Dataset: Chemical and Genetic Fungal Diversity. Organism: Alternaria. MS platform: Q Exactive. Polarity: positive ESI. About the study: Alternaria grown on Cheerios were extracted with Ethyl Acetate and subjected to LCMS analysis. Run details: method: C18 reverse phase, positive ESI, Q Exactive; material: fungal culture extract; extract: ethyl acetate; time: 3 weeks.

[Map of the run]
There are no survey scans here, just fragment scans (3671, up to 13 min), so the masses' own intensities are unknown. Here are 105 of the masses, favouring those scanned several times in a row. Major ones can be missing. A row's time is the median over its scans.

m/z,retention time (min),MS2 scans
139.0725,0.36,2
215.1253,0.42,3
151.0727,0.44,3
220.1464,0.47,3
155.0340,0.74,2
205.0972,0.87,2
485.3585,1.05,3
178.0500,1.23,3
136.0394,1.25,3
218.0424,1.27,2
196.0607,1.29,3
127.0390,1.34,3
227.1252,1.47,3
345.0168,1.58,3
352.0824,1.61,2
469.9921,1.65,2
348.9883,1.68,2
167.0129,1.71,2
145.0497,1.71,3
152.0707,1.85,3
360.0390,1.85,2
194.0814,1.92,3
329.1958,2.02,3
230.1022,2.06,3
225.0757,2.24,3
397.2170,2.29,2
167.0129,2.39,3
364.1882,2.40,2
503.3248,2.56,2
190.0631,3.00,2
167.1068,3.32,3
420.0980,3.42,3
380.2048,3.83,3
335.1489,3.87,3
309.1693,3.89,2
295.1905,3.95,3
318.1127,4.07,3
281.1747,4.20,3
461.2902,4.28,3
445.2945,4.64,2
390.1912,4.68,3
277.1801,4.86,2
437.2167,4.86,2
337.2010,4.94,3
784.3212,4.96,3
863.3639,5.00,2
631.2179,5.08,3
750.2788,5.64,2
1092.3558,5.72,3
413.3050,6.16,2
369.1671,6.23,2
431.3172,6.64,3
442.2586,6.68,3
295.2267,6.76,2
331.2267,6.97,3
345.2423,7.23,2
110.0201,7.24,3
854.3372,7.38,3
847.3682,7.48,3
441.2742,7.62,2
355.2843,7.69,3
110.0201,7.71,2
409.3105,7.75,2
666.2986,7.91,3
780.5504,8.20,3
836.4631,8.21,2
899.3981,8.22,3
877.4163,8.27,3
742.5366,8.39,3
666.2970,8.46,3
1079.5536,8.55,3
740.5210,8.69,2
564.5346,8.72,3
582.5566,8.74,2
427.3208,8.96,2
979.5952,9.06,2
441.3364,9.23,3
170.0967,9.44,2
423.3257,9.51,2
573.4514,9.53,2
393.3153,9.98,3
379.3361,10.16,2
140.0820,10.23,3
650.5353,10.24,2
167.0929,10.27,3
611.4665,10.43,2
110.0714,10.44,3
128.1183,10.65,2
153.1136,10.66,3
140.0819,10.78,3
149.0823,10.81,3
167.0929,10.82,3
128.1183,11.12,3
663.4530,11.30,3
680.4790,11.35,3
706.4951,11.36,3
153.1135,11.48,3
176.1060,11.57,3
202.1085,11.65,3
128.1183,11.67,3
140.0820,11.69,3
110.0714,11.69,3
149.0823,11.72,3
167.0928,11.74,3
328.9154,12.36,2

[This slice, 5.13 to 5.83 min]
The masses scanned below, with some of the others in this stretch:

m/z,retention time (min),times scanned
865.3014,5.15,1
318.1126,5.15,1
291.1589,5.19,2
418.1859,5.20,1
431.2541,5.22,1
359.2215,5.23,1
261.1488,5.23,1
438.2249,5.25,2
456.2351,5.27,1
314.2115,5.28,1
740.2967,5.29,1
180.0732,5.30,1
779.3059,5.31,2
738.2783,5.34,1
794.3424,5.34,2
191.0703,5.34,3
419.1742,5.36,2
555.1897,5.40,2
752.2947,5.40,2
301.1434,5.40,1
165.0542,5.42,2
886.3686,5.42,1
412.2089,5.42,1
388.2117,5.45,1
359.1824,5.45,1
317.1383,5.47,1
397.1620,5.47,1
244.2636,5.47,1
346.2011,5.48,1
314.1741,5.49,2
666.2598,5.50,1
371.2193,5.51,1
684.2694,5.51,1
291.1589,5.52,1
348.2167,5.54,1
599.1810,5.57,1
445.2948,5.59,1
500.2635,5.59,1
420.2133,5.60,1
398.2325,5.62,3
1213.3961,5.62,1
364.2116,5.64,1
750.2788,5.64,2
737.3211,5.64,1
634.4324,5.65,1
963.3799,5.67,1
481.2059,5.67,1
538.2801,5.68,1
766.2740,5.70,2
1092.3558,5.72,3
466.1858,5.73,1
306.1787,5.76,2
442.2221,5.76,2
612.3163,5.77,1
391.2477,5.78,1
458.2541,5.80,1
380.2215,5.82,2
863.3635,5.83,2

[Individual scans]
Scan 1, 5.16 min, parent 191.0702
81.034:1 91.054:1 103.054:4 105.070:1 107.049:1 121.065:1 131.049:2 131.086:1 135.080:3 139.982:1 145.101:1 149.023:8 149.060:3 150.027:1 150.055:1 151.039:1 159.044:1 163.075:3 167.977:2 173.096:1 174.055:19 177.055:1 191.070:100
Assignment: Reads as calcium adduct ion (CaC5H15N2O3+).

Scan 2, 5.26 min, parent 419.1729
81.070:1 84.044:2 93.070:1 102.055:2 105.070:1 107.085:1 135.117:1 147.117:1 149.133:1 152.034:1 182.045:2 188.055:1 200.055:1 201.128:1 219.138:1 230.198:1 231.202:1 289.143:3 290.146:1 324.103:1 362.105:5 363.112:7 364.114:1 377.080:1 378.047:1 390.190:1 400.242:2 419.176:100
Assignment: Low-mass fragments fit 149.133 C11H17+, 147.117 C11H15+, 135.117 C10H15+, 107.085 C8H11+, 105.070 C8H9+, 102.055 C4H8NO2+, 93.070 C7H9+, 84.044 C4H6NO+, 81.070 C6H9+. Formula: undetermined. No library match.

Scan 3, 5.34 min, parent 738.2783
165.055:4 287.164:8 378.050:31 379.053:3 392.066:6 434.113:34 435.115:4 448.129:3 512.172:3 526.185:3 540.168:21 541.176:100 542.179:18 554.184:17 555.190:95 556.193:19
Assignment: Candidate ion formulas, none certain: C42H41N3NaO8+ 0.09. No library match.

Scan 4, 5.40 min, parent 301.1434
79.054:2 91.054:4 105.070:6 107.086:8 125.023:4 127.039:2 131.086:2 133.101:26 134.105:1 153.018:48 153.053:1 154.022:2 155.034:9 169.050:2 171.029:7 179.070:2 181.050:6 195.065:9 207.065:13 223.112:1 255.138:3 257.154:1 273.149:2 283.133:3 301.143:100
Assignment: Composition C18H21O4+; not identified further.
Peak assignments:
  m/z 91.054 C7H7+
  m/z 105.070 C8H9+
  m/z 107.086 C8H11+
  m/z 125.023 C6H5O3+
  m/z 133.101 C10H13+
  m/z 153.018 C7H5O4+
  m/z 155.034 C7H7O4+
  m/z 169.050 C8H9O4+
  m/z 181.050 C9H9O4+
  m/z 195.065 C10H11O4+
  m/z 207.065 C11H11O4+ loss of C7H10
  m/z 255.138 C17H19O2+ loss of CH2O2
  m/z 283.133 C18H19O3+ loss of H2O
  m/z 301.143 precursor

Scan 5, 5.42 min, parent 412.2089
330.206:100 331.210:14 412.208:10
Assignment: C22H31NNaO5+; most likely C22H31NO5 as [M+Na]+. No structure assigned. This scan alone may not settle the call.
Peak assignments:
  m/z 330.206 C20H28NO3+ loss of C2H3NaO2
  m/z 412.208 precursor

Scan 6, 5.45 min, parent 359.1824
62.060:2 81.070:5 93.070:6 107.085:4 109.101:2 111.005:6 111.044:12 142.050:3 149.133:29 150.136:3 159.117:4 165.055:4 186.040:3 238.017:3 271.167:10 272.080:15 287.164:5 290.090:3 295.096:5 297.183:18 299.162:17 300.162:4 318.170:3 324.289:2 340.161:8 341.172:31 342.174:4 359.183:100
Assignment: C19H28NaO5+; most likely C19H28O5 as [M+Na]+. No structure assigned.
Peak assignments:
  m/z 81.070 C6H9+
  m/z 93.070 C7H9+
  m/z 107.085 C8H11+
  m/z 109.101 C8H13+
  m/z 111.005 C3H4NaO3+
  m/z 111.044 C6H7O2+
  m/z 149.133 C11H17+
  m/z 159.117 C12H15+
  m/z 165.055 C9H9O3+
  m/z 271.167 C16H24NaO2+ loss of C3H4O3
  m/z 287.164 C18H23O3+
  m/z 297.183 C18H26NaO2+ loss of CH2O3
  m/z 299.162 C17H24NaO3+ loss of C2H4O2
  m/z 341.172 C19H26NaO4+ loss of H2O
  m/z 359.183 precursor

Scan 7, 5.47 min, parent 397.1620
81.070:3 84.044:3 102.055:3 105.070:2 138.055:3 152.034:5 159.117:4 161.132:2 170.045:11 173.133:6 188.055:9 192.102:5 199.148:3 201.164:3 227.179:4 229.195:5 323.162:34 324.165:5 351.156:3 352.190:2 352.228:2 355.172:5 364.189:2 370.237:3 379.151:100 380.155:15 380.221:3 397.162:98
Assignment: C21H26NaO6+; most likely C21H26O6 as [M+Na]+. No structure assigned.
Peak assignments:
  m/z 173.133 C13H17+
  m/z 229.195 C17H25+
  m/z 323.162 C19H24NaO3+ loss of C2H2O3
  m/z 379.151 C21H24NaO5+ loss of H2O
  m/z 397.162 precursor

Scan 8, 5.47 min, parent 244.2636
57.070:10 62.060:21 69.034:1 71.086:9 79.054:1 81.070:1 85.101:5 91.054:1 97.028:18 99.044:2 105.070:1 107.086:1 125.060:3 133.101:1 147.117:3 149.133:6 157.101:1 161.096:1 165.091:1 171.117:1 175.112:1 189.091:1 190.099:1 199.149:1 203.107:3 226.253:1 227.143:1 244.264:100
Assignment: [M+H]+ of C15H33NO; a weak lead is 2-(tridecan-2-ylamino)ethanol, CCCCCCCCCCCC(C)NCCO or something close to it.
Possible structures for C15H33NO [M+H]+ (probability):
  2-(tridecan-2-ylamino)ethanol, CCCCCCCCCCCC(C)NCCO, p=36%
  not listed, p=64%
Peak assignments:
  m/z 57.070 C4H9+
  m/z 62.060 C2H8NO+
  m/z 71.086 C5H11+
  m/z 81.070 C6H9+
  m/z 85.101 C6H13+
  m/z 244.264 precursor

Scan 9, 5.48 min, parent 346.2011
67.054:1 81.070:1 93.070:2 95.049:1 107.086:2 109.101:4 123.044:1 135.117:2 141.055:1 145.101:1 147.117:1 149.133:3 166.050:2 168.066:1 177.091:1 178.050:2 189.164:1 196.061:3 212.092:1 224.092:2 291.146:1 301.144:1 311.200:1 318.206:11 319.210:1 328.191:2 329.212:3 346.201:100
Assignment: Composition C20H28NO4+; not identified further.
Peak assignments:
  m/z 67.054 C5H7+
  m/z 81.070 C6H9+
  m/z 93.070 C7H9+
  m/z 95.049 C6H7O+
  m/z 107.086 C8H11+
  m/z 109.101 C8H13+
  m/z 123.044 C7H7O2+
  m/z 135.117 C10H15+
  m/z 141.055 C7H9O3+
  m/z 145.101 C11H13+
  m/z 147.117 C11H15+
  m/z 149.133 C11H17+
  m/z 166.050 C8H8NO3+
  m/z 168.066 C8H10NO3+
  m/z 177.091 C11H13O2+
  m/z 178.050 C9H8NO3+
  m/z 189.164 C14H21+
  m/z 196.061 C9H10NO4+
  m/z 212.092 C10H14NO4+
  m/z 224.092 C11H14NO4+
  m/z 301.144 C18H21O4+ loss of C2H7N
  m/z 318.206 C19H28NO3+ loss of CO
  m/z 328.191 C20H26NO3+ loss of H2O
  m/z 346.201 precursor

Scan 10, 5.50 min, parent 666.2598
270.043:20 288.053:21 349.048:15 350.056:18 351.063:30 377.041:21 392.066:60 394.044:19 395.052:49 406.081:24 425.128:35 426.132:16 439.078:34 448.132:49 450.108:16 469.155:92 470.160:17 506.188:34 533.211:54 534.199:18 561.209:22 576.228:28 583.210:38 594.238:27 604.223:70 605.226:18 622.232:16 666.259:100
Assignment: Level 4: C31H34F2N9O6+.
Peak assignments:
  m/z 288.053 C12H7FN5O3+
  m/z 533.211 C28H27F2N6O3+
  m/z 561.209 C26H27N9O6+•
  m/z 604.223 C29H28F2N9O4+ loss of C2H6O2
  m/z 622.232 C29H30F2N9O5+ loss of C2H4O
  m/z 666.259 precursor

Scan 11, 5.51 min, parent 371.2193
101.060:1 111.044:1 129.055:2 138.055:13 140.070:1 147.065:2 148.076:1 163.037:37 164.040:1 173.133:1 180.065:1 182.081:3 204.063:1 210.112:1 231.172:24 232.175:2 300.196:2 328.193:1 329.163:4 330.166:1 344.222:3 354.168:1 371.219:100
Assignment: C21H32NaO4+; most likely C21H32O4 as [M+Na]+. No structure assigned. This scan alone may not settle the call.
Peak assignments:
  m/z 129.055 C6H9O3+
  m/z 147.065 C6H11O4+
  m/z 163.037 C7H8NaO3+
  m/z 231.172 C14H24NaO+
  m/z 371.219 precursor

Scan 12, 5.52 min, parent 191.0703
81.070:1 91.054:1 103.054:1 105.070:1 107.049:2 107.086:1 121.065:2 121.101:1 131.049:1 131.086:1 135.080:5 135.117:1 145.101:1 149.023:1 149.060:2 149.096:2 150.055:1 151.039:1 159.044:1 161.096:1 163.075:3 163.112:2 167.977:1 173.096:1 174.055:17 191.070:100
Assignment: Reads as calcium adduct ion (CaC5H15N2O3+).

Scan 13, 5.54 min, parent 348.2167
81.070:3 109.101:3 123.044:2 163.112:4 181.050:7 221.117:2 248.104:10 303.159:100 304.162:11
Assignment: Best ion formula, uncertain: C20H30NO4+.
Peak assignments:
  m/z 163.112 C11H15O+
  m/z 181.050 C9H9O4+
  m/z 248.104 C14H16O4+•
  m/z 303.159 C18H23O4+ loss of C2H7N

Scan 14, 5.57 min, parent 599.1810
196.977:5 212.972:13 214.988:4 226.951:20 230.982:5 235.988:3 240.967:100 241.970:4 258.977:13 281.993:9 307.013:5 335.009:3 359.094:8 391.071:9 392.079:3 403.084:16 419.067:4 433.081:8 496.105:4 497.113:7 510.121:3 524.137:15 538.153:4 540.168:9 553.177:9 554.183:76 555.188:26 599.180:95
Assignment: Candidate ion formulas, none certain: C28H31N4O9S+ 0.33. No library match.

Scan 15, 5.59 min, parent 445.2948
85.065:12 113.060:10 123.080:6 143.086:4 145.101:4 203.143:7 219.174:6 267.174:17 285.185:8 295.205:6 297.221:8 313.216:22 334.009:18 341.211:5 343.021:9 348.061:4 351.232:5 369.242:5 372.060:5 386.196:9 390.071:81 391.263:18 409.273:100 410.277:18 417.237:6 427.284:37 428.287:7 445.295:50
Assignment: C27H41O5+; most likely C27H40O5 as [M+H]+. No structure assigned.
Peak assignments:
  m/z 85.065 C5H9O+
  m/z 113.060 C6H9O2+
  m/z 123.080 C8H11O+
  m/z 143.086 C11H11+
  m/z 145.101 C11H13+
  m/z 203.143 C14H19O+
  m/z 219.174 C15H23O+
  m/z 267.174 C19H23O+
  m/z 285.185 C19H25O2+
  m/z 295.205 C21H27O+
  m/z 297.221 C21H29O+
  m/z 313.216 C21H29O2+
  m/z 341.211 C22H29O3+
  m/z 351.232 C24H31O2+
  m/z 369.242 C24H33O3+ loss of C3H8O2
  m/z 391.263 C27H35O2+ loss of 3 H2O
  m/z 409.273 C27H37O3+ loss of 2 H2O
  m/z 427.284 C27H39O4+ loss of H2O
  m/z 445.295 precursor

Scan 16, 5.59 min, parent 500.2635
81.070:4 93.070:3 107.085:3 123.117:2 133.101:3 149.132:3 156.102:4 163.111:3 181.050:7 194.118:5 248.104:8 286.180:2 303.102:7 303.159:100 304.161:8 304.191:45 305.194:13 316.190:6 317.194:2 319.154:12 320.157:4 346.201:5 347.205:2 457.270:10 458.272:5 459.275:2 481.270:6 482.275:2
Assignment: Best ion formula, uncertain: C26H39NNaO7+. This scan alone may not settle the call.
Peak assignments:
  m/z 181.050 C9H9O4+
  m/z 194.118 C11H16NO2+
  m/z 248.104 C15H15NNaO+
  m/z 303.159 C18H23O4+
  m/z 304.191 C18H26NO3+
  m/z 316.190 C19H26NO3+
  m/z 319.154 C18H23O5+
  m/z 346.201 C20H28NO4+

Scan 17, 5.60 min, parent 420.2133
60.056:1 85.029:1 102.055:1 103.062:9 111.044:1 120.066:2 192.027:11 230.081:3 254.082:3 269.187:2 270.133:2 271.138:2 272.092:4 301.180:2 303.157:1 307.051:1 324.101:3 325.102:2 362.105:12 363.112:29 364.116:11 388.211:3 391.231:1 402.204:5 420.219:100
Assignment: Best ion formula, uncertain: C24H31NNaO4+. This scan alone may not settle the call.

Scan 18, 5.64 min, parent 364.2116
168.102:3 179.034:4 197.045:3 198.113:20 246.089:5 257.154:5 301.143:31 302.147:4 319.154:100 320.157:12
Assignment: Composition C20H30NO5+; not identified further.
Peak assignments:
  m/z 198.113 C10H16NO3+
  m/z 257.154 C17H21O2+
  m/z 301.143 C18H21O4+
  m/z 319.154 C18H23O5+ loss of C2H7N

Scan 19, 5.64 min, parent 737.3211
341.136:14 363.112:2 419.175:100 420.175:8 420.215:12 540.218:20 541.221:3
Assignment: Candidate ion formulas, none certain: C38H49N4O9S+ 0.11. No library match.

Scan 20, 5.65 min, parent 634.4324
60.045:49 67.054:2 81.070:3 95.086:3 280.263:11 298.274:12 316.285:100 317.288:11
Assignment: Low-mass fragments fit 60.045 C2H6NO+. Candidate ion formulas, none certain: C36H60NO8+ 0.44. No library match.

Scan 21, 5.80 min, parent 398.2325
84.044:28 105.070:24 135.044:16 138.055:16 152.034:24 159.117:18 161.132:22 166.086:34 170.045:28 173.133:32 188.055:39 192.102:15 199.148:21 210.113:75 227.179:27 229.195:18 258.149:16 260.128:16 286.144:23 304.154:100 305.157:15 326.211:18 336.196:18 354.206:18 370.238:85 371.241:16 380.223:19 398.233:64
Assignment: Composition C24H32NO4+; not identified further.
Peak assignments:
  m/z 84.044 C4H6NO+
  m/z 105.070 C8H9+
  m/z 135.044 C8H7O2+
  m/z 138.055 C7H8NO2+
  m/z 152.034 C7H6NO3+
  m/z 159.117 C12H15+
  m/z 161.132 C12H17+
  m/z 166.086 C9H12NO2+
  m/z 170.045 C7H8NO4+
  m/z 173.133 C13H17+
  m/z 192.102 C11H14NO2+
  m/z 199.148 C15H19+
  m/z 210.113 C11H16NO3+
  m/z 227.179 C17H23+
  m/z 229.195 C17H25+
  m/z 258.149 C16H20NO2+
  m/z 260.128 C15H18NO3+
  m/z 286.144 C17H20NO3+
  m/z 304.154 C17H22NO4+ loss of C7H10
  m/z 326.211 C21H28NO2+ loss of C3H4O2
  m/z 336.196 C22H26NO2+ loss of C2H6O2
  m/z 354.206 C22H28NO3+ loss of C2H4O
  m/z 370.238 C23H32NO3+ loss of CO
  m/z 380.223 C24H30NO3+ loss of H2O
  m/z 398.233 precursor

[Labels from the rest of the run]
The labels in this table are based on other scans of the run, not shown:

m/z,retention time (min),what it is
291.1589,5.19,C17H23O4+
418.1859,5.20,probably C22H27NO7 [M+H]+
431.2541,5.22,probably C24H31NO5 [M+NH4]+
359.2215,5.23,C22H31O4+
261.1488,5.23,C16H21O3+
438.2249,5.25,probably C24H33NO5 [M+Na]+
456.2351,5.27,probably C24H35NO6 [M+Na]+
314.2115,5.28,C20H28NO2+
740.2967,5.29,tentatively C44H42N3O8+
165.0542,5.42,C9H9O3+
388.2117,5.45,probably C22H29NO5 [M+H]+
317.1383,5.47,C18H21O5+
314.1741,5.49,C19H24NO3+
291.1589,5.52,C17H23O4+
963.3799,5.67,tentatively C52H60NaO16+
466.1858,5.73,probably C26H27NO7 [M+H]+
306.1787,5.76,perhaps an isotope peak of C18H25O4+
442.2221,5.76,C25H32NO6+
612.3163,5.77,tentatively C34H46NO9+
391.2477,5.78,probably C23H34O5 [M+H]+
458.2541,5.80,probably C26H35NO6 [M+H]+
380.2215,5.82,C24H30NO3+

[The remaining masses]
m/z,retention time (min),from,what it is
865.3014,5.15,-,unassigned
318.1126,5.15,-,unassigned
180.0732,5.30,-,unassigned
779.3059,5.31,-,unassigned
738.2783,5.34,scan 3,unassigned
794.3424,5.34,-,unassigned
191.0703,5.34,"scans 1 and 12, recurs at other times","probably a calcium adduct ion (perhaps background, or a peak's tail)"
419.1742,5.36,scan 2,unassigned
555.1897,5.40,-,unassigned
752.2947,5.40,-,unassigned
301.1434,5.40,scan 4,C18H21O4+
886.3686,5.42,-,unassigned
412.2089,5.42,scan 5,probably C22H31NO5 [M+Na]+
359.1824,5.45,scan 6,probably C19H28O5 [M+Na]+
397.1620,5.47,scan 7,probably C21H26O6 [M+Na]+
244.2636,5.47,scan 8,"tentatively 2-(tridecan-2-ylamino)ethanol or an isomer, C15H33NO [M+H]+, usually a lab contaminant"
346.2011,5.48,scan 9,C20H28NO4+
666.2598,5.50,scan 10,C31H34F2N9O6+
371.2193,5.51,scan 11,probably C21H32O4 [M+Na]+
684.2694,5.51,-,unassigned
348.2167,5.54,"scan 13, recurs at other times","tentatively C20H30NO4+ (perhaps background, or a peak's tail)"
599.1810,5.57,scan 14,unassigned
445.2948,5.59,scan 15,probably C27H40O5 [M+H]+
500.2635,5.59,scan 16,tentatively C26H39NNaO7+
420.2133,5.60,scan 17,tentatively C24H31NNaO4+
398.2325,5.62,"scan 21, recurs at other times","C24H32NO4+ (perhaps background, or a peak's tail)"
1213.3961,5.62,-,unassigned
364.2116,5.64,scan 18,C20H30NO5+
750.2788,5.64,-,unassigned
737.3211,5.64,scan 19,unassigned
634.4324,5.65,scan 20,unassigned
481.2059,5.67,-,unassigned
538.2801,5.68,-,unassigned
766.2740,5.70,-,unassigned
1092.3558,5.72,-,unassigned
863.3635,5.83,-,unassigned